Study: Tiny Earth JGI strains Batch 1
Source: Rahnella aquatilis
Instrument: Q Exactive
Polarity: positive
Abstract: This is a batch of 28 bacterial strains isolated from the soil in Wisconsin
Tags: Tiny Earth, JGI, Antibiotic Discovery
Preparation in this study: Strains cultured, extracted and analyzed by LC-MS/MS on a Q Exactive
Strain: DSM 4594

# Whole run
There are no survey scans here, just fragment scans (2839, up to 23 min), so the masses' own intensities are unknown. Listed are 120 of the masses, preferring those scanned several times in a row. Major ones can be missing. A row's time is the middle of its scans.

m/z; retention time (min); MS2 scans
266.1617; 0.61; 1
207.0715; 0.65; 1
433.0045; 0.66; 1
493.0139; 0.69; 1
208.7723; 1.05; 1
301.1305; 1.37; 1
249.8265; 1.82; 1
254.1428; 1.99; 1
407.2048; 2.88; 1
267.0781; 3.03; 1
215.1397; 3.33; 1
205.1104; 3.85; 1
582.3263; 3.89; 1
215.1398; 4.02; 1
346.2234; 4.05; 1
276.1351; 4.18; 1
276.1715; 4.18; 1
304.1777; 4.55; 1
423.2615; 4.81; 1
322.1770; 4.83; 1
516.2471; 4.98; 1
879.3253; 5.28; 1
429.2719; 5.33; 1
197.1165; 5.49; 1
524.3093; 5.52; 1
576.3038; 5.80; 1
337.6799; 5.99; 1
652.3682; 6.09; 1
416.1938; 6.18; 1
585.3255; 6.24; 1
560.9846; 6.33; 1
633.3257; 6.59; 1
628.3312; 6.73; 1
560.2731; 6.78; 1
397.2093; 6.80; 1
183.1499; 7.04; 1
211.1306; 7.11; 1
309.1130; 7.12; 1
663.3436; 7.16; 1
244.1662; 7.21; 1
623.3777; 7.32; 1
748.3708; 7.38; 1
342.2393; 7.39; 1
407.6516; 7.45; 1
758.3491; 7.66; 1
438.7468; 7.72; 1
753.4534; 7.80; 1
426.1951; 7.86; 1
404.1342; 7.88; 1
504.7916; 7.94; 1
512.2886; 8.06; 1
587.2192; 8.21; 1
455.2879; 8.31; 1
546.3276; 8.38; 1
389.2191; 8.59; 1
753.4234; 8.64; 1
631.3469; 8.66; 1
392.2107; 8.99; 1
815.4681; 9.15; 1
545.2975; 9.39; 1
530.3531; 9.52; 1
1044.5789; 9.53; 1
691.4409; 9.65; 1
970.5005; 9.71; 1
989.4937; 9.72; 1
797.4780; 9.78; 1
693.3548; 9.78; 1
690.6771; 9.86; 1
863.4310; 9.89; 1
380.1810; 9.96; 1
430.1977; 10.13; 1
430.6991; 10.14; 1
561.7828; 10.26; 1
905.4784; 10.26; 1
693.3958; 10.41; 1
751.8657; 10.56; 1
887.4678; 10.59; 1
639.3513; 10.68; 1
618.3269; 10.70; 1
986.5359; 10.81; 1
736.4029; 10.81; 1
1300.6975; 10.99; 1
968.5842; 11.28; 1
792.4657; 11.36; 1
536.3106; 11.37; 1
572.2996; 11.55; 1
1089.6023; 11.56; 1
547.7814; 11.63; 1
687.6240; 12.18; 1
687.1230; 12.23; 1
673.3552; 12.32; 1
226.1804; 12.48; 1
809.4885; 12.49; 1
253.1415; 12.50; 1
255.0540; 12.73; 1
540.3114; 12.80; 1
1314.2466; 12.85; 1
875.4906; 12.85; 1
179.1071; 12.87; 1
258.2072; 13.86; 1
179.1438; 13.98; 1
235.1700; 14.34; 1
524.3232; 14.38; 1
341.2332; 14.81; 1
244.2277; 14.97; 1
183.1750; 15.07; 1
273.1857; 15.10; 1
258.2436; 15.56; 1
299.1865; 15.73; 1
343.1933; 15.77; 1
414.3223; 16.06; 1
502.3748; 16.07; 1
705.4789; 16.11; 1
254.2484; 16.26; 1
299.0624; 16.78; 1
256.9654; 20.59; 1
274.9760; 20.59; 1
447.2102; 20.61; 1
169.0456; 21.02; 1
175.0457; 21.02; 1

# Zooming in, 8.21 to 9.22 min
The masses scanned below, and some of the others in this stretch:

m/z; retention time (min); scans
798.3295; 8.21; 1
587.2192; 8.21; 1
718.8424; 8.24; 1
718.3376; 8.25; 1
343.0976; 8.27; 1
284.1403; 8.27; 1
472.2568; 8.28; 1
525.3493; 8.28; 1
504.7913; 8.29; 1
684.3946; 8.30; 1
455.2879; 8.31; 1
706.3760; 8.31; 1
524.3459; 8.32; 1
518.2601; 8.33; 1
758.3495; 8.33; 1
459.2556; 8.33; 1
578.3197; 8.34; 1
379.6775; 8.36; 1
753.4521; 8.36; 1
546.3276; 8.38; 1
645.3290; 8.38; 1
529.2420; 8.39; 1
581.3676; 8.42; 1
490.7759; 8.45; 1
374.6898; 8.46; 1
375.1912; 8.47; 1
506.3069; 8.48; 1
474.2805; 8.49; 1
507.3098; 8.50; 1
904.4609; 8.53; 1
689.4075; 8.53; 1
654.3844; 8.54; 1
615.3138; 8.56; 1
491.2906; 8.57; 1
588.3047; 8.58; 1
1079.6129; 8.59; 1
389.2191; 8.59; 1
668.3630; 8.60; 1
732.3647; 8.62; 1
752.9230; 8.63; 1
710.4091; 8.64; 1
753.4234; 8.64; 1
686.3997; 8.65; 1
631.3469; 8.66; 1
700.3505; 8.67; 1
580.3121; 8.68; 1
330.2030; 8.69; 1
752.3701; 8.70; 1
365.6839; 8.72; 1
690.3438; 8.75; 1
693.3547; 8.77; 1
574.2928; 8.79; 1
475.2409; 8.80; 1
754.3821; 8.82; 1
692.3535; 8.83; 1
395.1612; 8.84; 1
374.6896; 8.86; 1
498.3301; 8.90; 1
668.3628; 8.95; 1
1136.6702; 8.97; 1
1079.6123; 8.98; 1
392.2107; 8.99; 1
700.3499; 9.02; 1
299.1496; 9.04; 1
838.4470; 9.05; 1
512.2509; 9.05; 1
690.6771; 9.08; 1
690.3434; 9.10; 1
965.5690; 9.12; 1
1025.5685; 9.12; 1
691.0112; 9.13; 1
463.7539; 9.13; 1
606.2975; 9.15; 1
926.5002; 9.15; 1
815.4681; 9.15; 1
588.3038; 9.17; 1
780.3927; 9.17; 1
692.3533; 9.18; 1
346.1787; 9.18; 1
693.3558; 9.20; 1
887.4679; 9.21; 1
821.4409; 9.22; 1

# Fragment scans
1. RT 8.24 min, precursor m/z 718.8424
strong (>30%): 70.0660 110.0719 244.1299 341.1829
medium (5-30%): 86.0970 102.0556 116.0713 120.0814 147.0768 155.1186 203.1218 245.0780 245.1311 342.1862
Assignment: By mass alone: 155.1186 C8H15N2O+, 147.0768 C5H11N2O3+, 120.0814 C8H10N+, 116.0713 C5H10NO2+, 110.0719 C5H8N3+, 102.0556 C4H8NO2+, 86.0970 C5H12N+.

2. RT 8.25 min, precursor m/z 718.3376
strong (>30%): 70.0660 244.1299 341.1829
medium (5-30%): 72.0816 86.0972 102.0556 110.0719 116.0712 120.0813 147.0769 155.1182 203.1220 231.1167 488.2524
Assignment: By mass alone: 155.1182 C8H15N2O+, 147.0769 C5H11N2O3+, 120.0813 C8H10N+, 116.0712 C5H10NO2+, 110.0719 C5H8N3+, 102.0556 C4H8NO2+.

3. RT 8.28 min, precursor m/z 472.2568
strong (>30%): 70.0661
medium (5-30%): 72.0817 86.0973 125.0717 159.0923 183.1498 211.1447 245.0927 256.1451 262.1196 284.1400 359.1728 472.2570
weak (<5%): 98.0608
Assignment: Likely formula C24H33N5O5 ([M+H]+, ion C24H34N5O5+). Estimated probability 0.99. Class: Polypeptides.
Assigned peaks:
70.0661 C4H8N+
72.0817 C4H10N+
86.0973 C5H12N+
98.0608 C5H8NO+
125.0717 C6H9N2O+
159.0923 C10H11N2+
183.1498 C10H19N2O+
211.1447 C11H19N2O2+
245.0927 C13H13N2O3+
256.1451 C15H18N3O+
262.1196 C13H16N3O3+
284.1400 C16H18N3O2+
359.1728 C18H23N4O4+
472.2570 C24H34N5O5+ (precursor)
Possible structures for C24H33N5O5 [M+H]+ (probability):
CC(C)CC(N)C(=O)N1CCCC1C(=O)NC(Cc1c[nH]c2ccccc12)C(=O)NCC(=O)O (in silico), p=11%
CCC(C)C(N)C(=O)N1CCCC1C(=O)NC(Cc1c[nH]c2ccccc12)C(=O)NCC(=O)O (in silico), p=4%
something else, p=85%

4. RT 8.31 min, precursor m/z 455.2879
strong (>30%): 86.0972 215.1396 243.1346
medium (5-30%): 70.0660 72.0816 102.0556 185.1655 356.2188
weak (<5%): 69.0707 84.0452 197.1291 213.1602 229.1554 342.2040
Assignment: Likely formula C22H38N4O6 ([M+H]+, ion C22H39N4O6+). Estimated probability 0.81. Class: Carboxylic acids and derivatives.
Assigned peaks:
70.0660 C4H8N+
72.0816 C4H10N+
86.0972 C5H12N+
102.0556 C4H8NO2+
185.1655 C10H21N2O+
215.1396 C10H19N2O3+
243.1346 C11H19N2O4+
356.2188 C17H30N3O5+
Possible structures for C22H38N4O6 [M+H]+ (probability):
CCC(C)C1NC(=O)C(CCC(=O)O)NC(=O)C(C(C)CC)NC(=O)C(C(C)C)NC1=O (in silico), p=5%
CCC(C)C1NC(=O)C(CCC(=O)O)NC(=O)C(C(C)C)NC(=O)C(C(C)CC)NC1=O (in silico), p=3%
CCC(C)C1NC(=O)C(CCC(=O)O)NC(=O)C(CC(C)C)NC(=O)C(C(C)C)NC1=O (in silico), p=3%
something else, p=89%

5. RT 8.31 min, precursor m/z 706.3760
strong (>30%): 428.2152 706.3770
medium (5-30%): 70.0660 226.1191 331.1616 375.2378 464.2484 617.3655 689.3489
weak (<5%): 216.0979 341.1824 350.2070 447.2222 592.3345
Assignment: Likely formula C31H53N7O10 ([M+Na]+, ion C31H53N7NaO10+). Estimated probability 0.94. Class: Carboxylic acids and derivatives.
Assigned peaks:
70.0660 C4H8N+
226.1191 C10H16N3O3+
428.2152 C18H30N5O7+
592.3345 C27H47N5NaO8+
617.3655 C29H50N6NaO7+
689.3489 C31H50N6NaO10+
706.3770 C31H53N7NaO10+ (precursor)

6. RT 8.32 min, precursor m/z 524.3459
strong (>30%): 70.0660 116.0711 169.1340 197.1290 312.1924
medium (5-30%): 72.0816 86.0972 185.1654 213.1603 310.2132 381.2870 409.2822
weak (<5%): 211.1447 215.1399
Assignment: [M+H]+ of C26H45N5O6; a weak lead is CC(C)CC(NC(=O)C(N)C(C)C)C(=O)N1CCCC1C(=O)NC(C(=O)N1CCCC1C(=O)O)C(C)C or something close to it. Estimated probability 0.61. Class: Polypeptides.
Assigned peaks:
70.0660 C4H8N+
72.0816 C4H10N+
86.0972 C5H12N+
116.0711 C5H10NO2+
169.1340 C9H17N2O+
185.1654 C10H21N2O+
197.1290 C10H17N2O2+
213.1603 C11H21N2O2+
310.2132 C16H28N3O3+
312.1924 C15H26N3O4+
381.2870 C20H37N4O3+
409.2822 C21H37N4O4+

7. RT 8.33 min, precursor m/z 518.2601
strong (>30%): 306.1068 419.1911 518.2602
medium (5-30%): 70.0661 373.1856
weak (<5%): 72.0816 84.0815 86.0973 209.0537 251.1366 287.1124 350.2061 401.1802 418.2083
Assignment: Likely formula C23H37N5O7 ([M+Na]+, ion C23H37N5NaO7+). Estimated probability 0.98. Class: Polypeptides.
Assigned peaks:
70.0661 C4H8N+
86.0973 C5H12N+
306.1068 C12H17N3NaO5+
373.1856 C17H26N4NaO4+
419.1911 C18H28N4NaO6+
518.2602 C23H37N5NaO7+ (precursor)
Possible structures for C23H37N5O7 [M+Na]+ (probability):
CCC(C)C(NC(=O)C1CCCN1C(=O)CNC(=O)C1CCC(=O)N1)C(=O)NC(C(=O)O)C(C)C (in silico), p=15%
CC(C)CC(NC(=O)C1CCCN1C(=O)CNC(=O)C1CCC(=O)N1)C(=O)NC(C(=O)O)C(C)C (in silico), p=7%
something else, p=78%

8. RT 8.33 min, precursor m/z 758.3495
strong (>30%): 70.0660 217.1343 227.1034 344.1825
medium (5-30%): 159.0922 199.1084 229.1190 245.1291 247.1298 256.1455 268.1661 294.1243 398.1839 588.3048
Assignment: Likely formula C34H47N9O11 ([M+H]+, ion C34H48N9O11+). Estimated probability 0.97. Class: Polypeptides.
Assigned peaks:
70.0660 C4H8N+
159.0922 C10H11N2+
199.1084 C9H15N2O3+
217.1343 C13H17N2O+
227.1034 C10H15N2O4+
229.1190 C10H17N2O4+
245.1291 C14H17N2O2+
247.1298 C10H19N2O5+
256.1455 C15H18N3O+
268.1661 C13H22N3O3+
294.1243 C17H16N3O2+
344.1825 C15H26N3O6+
398.1839 C20H24N5O4+

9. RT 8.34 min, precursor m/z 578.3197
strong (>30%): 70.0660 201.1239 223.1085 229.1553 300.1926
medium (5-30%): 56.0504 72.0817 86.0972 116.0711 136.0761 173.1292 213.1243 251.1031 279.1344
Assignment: Best ion formula, uncertain: C28H44N5O8+. This ion alone may not settle the call. Estimated probability 0.89.
Assigned peaks:
56.0504 C3H6N+
70.0660 C4H8N+
72.0817 C4H10N+
86.0972 C5H12N+
116.0711 C5H10NO2+
136.0761 C8H10NO+
173.1292 C8H17N2O2+
201.1239 C9H17N2O3+
213.1243 C10H17N2O3+
223.1085 C11H15N2O3+
229.1553 C11H21N2O3+
251.1031 C12H15N2O4+
279.1344 C14H19N2O4+
300.1926 C14H26N3O4+

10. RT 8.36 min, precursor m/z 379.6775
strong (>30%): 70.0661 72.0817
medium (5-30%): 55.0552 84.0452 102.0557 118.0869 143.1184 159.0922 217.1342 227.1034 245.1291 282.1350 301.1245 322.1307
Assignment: By mass alone: 159.0922 C10H11N2+, 143.1184 C7H15N2O+, 118.0869 C5H12NO2+, 102.0557 C4H8NO2+.

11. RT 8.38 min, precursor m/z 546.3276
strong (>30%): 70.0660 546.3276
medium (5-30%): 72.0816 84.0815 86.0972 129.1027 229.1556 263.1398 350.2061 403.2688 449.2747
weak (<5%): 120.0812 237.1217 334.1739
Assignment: Appears at about the same time as scan 6, and together they fit one molecule, C26H45N5O6, as [M+H]+ there and [M+Na]+ here. That would make the ion C26H45N5NaO6+.
Assigned peaks:
70.0660 C4H8N+
72.0816 C4H10N+
84.0815 C5H10N+
86.0972 C5H12N+
120.0812 C8H10N+
129.1027 C6H13N2O+
229.1556 C11H21N2O3+
237.1217 C10H18N2NaO3+
263.1398 C14H19N2O3+
334.1739 C12H24N5O6+
350.2061 C16H29N3NaO4+
403.2688 C20H36N4NaO3+
449.2747 C21H38N4NaO5+
546.3276 C26H45N5NaO6+ (precursor)
Possible structures for C26H45N5O6 [M+Na]+ (probability):
CCC(C)C(N)C(=O)NC(C(=O)N1CCCC1C(=O)NC(C(=O)N1CCCC1C(=O)O)C(C)C)C(C)C (in silico), p=8%
CC(C)CC(NC(=O)C(N)C(C)C)C(=O)N1CCCC1C(=O)NC(C(=O)N1CCCC1C(=O)O)C(C)C, p=5%
CC(C)CC(N)C(=O)NC(C(=O)N1CCCC1C(=O)NC(C(=O)N1CCCC1C(=O)O)C(C)C)C(C)C (in silico), p=4%
something else, p=83%

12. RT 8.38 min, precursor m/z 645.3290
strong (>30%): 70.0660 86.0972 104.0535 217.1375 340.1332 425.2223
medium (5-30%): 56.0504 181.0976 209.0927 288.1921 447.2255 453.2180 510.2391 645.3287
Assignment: Likely formula C28H48N6O9S ([M+H]+, ion C28H49N6O9S+). Estimated probability 0.92. Class: Polypeptides.
Assigned peaks:
56.0504 C3H6N+
70.0660 C4H8N+
86.0972 C5H12N+
104.0535 C4H10NS+
181.0976 C9H13N2O2+
209.0927 C10H13N2O3+
217.1375 C10H21N2OS+
288.1921 C13H26N3O4+
510.2391 C23H36N5O6S+
645.3287 C28H49N6O9S+ (precursor)

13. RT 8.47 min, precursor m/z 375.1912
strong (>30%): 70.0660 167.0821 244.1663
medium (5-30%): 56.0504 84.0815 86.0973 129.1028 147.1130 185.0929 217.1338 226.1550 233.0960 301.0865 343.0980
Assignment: By mass alone: 167.0821 C8H11N2O2+, 147.1130 C6H15N2O2+, 129.1028 C6H13N2O+, 84.0815 C5H10N+.

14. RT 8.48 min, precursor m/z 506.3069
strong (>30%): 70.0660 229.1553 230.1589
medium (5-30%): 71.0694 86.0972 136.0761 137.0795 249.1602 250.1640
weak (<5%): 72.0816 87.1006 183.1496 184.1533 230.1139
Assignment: [M+H]+ of C26H40N4O6; a weak lead is CCC(C)C(NC(=O)C1CCCN1C(=O)C(NC(=O)C(N)Cc1ccc(O)cc1)C(C)CC)C(=O)O or something close to it. What was isolated is the M+1 isotope of that ion. Estimated probability 0.52.

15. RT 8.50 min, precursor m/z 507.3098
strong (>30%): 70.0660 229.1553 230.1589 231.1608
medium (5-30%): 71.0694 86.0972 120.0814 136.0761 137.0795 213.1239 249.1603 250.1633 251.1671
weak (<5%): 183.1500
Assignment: By mass alone: 136.0761 C8H10NO+, 120.0814 C8H10N+, 86.0972 C5H12N+.

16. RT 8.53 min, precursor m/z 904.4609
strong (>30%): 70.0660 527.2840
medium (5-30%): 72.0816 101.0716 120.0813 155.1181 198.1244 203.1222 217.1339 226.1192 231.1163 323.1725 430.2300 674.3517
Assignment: Likely formula C42H65N9O11S ([M+H]+, ion C42H66N9O11S+). Estimated probability 0.73.
Assigned peaks:
70.0660 C4H8N+
72.0816 C4H10N+
101.0716 C4H9N2O+
120.0813 C8H10N+
155.1181 C8H15N2O+
203.1222 C9H19N2OS+
217.1339 C13H17N2O+
323.1725 C15H23N4O4+
Possible structures for C42H65N9O11S [M+H]+ (probability):
CSCCC(NC(=O)C(N)C(C)C)C(=O)NC(Cc1ccccc1)C(=O)N1CCCC1C(=O)N1CCCC1C(=O)NC(CCC(N)=O)C(=O)NC(CO)C(=O)NC(C(=O)O)C(C)C (in silico), p=10%
CSCCC(N)C(=O)NC(C(=O)NC(Cc1ccccc1)C(=O)N1CCCC1C(=O)N1CCCC1C(=O)NC(CCC(N)=O)C(=O)NC(CO)C(=O)NC(C(=O)O)C(C)C)C(C)C (in silico), p=3%
something else, p=87%

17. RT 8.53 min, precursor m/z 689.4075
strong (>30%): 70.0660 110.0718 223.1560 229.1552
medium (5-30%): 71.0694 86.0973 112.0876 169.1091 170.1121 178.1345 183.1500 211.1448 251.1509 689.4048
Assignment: By mass alone: 169.1091 C7H13N4O+, 112.0876 C5H10N3+, 110.0718 C5H8N3+.

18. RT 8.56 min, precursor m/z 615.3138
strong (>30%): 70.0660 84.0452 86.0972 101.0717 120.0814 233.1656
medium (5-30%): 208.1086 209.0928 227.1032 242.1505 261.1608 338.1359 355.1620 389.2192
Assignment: By mass alone: 120.0814 C8H10N+, 101.0717 C4H9N2O+, 86.0972 C5H12N+.

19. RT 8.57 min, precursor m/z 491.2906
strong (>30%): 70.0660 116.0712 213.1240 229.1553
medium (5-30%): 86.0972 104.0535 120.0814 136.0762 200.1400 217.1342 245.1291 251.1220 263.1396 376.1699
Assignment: By mass alone: 136.0762 C8H10NO+, 120.0814 C8H10N+, 116.0712 C5H10NO2+, 86.0972 C5H12N+.

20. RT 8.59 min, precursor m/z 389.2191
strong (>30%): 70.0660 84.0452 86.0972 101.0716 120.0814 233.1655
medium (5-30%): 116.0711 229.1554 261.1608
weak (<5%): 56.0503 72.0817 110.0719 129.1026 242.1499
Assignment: Likely formula C20H28N4O4 ([M+H]+, ion C20H29N4O4+). Estimated probability 0.79.
Assigned peaks:
70.0660 C4H8N+
72.0817 C4H10N+
84.0452 C4H6NO+
86.0972 C5H12N+
101.0716 C4H9N2O+
110.0719 C5H8N3+
116.0711 C5H10NO2+
120.0814 C8H10N+
229.1554 C11H21N2O3+
233.1655 C14H21N2O+
261.1608 C15H21N2O2+

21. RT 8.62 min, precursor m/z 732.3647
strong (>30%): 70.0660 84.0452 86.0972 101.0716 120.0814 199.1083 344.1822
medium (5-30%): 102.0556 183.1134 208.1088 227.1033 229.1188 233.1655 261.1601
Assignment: By mass alone: 120.0814 C8H10N+, 102.0556 C4H8NO2+, 101.0716 C4H9N2O+, 86.0972 C5H12N+, 84.0452 C4H6NO+.

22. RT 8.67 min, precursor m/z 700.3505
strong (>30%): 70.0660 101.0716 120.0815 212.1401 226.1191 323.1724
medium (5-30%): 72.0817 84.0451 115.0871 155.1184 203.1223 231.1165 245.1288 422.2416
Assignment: By mass alone: 155.1184 C8H15N2O+, 120.0815 C8H10N+, 115.0871 C5H11N2O+, 101.0716 C4H9N2O+, 84.0451 C4H6NO+.

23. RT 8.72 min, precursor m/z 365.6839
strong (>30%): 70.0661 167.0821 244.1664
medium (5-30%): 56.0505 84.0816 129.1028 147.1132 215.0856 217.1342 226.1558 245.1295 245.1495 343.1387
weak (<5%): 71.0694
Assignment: By mass alone: 147.1132 C6H15N2O2+, 129.1028 C6H13N2O+.

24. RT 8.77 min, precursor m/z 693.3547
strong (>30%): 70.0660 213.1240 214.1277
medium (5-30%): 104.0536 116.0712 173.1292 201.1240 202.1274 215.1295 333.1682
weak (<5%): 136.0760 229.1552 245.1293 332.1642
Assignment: By mass alone: 173.1292 C8H17N2O2+, 116.0712 C5H10NO2+.

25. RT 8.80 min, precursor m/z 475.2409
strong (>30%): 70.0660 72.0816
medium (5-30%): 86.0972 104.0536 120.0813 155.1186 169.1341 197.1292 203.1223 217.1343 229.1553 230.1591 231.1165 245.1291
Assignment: By mass alone: 169.1341 C9H17N2O+, 155.1186 C8H15N2O+, 120.0813 C8H10N+, 86.0972 C5H12N+.

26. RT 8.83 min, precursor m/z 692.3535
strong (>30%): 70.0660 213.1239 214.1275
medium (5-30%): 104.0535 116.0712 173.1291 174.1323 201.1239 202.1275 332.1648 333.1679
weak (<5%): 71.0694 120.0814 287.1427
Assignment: Composition C33H51N6O8S+; not identified further. Estimated probability 0.94. Class: Polypeptides. What was isolated is the M+1 isotope of that ion.

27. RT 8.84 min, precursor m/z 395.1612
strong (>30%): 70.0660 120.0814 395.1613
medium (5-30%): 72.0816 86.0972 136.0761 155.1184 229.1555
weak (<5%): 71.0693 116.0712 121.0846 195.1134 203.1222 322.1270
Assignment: Best ion formula, uncertain: C22H23N2O5+. Estimated probability 0.83.
Assigned peaks:
70.0660 C4H8N+
72.0816 C4H10N+
86.0972 C5H12N+
116.0712 C5H10NO2+
120.0814 C8H10N+
136.0761 C8H10NO+
155.1184 C8H15N2O+
195.1134 C10H15N2O2+
395.1613 C22H23N2O5+ (precursor)

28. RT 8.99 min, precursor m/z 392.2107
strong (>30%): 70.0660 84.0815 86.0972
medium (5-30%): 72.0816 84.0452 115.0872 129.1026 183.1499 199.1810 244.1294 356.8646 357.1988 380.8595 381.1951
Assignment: By mass alone: 129.1026 C6H13N2O+, 115.0872 C5H11N2O+, 86.0972 C5H12N+, 84.0815 C5H10N+, 84.0452 C4H6NO+.

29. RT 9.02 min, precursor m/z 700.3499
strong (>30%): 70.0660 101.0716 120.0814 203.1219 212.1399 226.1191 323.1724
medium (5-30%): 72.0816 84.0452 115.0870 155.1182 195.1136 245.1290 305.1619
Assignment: By mass alone: 155.1182 C8H15N2O+, 120.0814 C8H10N+, 115.0870 C5H11N2O+, 101.0716 C4H9N2O+.

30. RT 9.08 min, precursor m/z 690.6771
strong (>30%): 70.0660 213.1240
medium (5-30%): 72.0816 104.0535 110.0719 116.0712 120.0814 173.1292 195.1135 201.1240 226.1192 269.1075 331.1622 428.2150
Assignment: By mass alone: 173.1292 C8H17N2O2+, 120.0814 C8H10N+, 116.0712 C5H10NO2+, 110.0719 C5H8N3+.

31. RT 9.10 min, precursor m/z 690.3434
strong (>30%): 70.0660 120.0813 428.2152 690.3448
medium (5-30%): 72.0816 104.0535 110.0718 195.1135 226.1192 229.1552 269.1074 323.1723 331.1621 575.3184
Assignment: By mass alone: 120.0813 C8H10N+, 110.0718 C5H8N3+.

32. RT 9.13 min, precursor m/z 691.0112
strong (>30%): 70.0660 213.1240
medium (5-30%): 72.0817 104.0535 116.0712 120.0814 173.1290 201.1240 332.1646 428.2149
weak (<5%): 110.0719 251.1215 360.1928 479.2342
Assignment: By mass alone: 173.1290 C8H17N2O2+, 120.0814 C8H10N+, 116.0712 C5H10NO2+.

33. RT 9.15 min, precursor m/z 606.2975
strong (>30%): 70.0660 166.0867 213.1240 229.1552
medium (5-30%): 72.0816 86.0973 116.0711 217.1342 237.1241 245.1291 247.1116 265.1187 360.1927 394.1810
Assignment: Likely formula C29H43N5O7S ([M+H]+, ion C29H44N5O7S+). Estimated probability 0.80. Class: Polypeptides.
Assigned peaks:
70.0660 C4H8N+
72.0816 C4H10N+
86.0973 C5H12N+
116.0711 C5H10NO2+
166.0867 C9H12NO2+
213.1240 C10H17N2O3+
217.1342 C13H17N2O+
229.1552 C11H21N2O3+
237.1241 C12H17N2O3+
245.1291 C14H17N2O2+
247.1116 C10H19N2O3S+
265.1187 C13H17N2O4+

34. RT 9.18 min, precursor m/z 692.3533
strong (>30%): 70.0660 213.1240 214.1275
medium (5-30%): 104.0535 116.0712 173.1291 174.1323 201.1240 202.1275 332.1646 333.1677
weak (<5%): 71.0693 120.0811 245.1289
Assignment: Composition C33H51N6O8S+; not identified further. Estimated probability 0.94. Class: Polypeptides. What was isolated is the M+1 isotope of that ion.

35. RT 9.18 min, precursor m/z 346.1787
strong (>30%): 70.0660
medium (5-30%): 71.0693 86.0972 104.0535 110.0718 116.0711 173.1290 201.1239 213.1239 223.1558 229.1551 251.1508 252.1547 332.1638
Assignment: By mass alone: 173.1290 C8H17N2O2+, 116.0711 C5H10NO2+, 110.0718 C5H8N3+, 86.0972 C5H12N+.

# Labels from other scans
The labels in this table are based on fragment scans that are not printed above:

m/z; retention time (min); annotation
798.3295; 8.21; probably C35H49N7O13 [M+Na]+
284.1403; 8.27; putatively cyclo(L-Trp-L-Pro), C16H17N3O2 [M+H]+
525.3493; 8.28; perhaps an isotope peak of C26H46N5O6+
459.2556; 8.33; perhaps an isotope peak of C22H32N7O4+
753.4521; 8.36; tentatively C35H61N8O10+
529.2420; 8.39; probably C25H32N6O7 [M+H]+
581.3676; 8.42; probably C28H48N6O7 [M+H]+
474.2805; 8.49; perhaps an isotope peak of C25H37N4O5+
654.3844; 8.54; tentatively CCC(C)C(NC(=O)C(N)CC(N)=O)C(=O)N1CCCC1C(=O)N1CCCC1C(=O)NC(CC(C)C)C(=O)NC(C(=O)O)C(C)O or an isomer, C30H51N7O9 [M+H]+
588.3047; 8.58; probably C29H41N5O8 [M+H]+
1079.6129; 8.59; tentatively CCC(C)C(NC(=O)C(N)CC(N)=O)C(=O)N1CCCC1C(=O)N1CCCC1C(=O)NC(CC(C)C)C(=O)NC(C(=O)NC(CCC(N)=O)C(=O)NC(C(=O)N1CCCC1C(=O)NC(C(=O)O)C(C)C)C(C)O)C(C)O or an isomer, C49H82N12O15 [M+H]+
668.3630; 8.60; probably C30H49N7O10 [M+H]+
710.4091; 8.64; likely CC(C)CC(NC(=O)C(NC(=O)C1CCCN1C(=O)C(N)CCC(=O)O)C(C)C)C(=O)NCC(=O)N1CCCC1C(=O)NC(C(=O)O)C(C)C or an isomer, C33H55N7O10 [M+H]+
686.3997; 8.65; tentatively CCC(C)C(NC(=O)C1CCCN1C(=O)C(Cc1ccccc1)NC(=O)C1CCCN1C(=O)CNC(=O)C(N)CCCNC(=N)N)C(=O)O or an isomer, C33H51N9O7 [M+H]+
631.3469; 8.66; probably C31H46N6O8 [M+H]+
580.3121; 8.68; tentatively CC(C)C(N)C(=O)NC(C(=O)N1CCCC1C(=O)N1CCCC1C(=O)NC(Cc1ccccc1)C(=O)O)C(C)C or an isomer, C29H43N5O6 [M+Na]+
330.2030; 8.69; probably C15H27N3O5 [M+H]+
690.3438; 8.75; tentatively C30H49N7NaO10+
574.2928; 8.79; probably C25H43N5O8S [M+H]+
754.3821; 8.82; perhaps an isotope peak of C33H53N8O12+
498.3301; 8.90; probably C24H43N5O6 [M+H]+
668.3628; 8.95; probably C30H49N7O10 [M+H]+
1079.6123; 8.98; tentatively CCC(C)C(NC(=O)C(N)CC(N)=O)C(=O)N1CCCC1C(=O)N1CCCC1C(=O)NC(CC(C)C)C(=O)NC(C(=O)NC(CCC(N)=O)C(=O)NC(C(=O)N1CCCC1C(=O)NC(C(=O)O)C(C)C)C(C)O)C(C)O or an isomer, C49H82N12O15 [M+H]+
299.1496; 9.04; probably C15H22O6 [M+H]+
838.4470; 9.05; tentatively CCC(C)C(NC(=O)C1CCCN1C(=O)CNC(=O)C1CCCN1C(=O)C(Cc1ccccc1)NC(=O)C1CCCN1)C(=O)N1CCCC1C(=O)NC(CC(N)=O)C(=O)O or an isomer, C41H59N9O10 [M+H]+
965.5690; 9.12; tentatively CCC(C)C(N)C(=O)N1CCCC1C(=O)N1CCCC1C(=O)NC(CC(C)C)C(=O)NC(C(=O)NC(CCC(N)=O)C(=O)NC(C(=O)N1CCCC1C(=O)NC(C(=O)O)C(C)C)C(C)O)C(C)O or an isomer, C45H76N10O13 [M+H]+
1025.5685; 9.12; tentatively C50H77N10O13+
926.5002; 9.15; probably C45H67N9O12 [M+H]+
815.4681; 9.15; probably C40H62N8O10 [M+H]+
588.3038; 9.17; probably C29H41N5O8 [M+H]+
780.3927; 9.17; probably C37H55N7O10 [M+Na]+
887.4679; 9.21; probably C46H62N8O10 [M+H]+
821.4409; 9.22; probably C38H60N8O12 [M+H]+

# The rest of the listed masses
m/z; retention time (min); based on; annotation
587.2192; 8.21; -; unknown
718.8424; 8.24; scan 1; unknown
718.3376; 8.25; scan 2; unknown
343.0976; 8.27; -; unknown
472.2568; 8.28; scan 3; probably C24H33N5O5 [M+H]+
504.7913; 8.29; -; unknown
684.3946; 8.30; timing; probably [M+H]+ of the molecule that gives 706.3760 (C31H53N7O10)
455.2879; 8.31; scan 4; probably C22H38N4O6 [M+H]+
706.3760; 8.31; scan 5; probably C31H53N7O10 [M+Na]+
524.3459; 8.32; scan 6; tentatively CC(C)CC(NC(=O)C(N)C(C)C)C(=O)N1CCCC1C(=O)NC(C(=O)N1CCCC1C(=O)O)C(C)C or an isomer, C26H45N5O6 [M+H]+
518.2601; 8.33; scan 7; probably C23H37N5O7 [M+Na]+
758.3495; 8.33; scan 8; probably C34H47N9O11 [M+H]+
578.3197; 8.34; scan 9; tentatively C28H44N5O8+
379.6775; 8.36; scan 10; unknown
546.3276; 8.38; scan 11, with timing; probably [M+Na]+ of the molecule that gives 524.3459 (C26H45N5O6)
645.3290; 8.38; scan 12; probably C28H48N6O9S [M+H]+
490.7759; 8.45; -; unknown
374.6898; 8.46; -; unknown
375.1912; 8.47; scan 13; unknown
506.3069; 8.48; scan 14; perhaps an isotope peak of C26H41N4O6+
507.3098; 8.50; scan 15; unknown
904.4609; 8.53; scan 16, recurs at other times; probably C42H65N9O11S [M+H]+ (perhaps background, or a peak's tail)
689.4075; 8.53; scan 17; unknown
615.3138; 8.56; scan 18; unknown
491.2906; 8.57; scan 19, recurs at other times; unknown (perhaps background, or a peak's tail)
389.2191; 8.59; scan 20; probably C20H28N4O4 [M+H]+
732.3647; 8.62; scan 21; unknown
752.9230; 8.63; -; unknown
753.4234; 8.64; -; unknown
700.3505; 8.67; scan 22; unknown
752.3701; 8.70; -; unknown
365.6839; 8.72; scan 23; unknown
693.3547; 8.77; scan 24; unknown
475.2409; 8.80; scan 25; unknown
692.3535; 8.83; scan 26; perhaps an isotope peak of C33H51N6O8S+
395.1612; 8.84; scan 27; tentatively C22H23N2O5+
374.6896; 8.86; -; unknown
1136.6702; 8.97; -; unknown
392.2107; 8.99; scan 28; unknown
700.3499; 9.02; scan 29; unknown
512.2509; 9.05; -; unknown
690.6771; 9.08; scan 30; unknown
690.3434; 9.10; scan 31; unknown
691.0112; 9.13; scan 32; unknown
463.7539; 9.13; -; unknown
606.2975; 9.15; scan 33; probably C29H43N5O7S [M+H]+
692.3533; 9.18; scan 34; perhaps an isotope peak of C33H51N6O8S+
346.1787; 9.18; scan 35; unknown
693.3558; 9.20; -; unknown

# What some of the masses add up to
- At 8.31 min, 2 masses probably come from one molecule, C31H53N7O10: 706.3760 [M+Na]+ and 684.3946 [M+H]+.
- At 8.32 min, 2 masses probably come from one molecule, tentatively CC(C)CC(NC(=O)C(N)C(C)C)C(=O)N1CCCC1C(=O)NC(C(=O)N1CCCC1C(=O)O)C(C)C or an isomer (C26H45N5O6): 524.3459 [M+H]+ and 546.3276 [M+Na]+.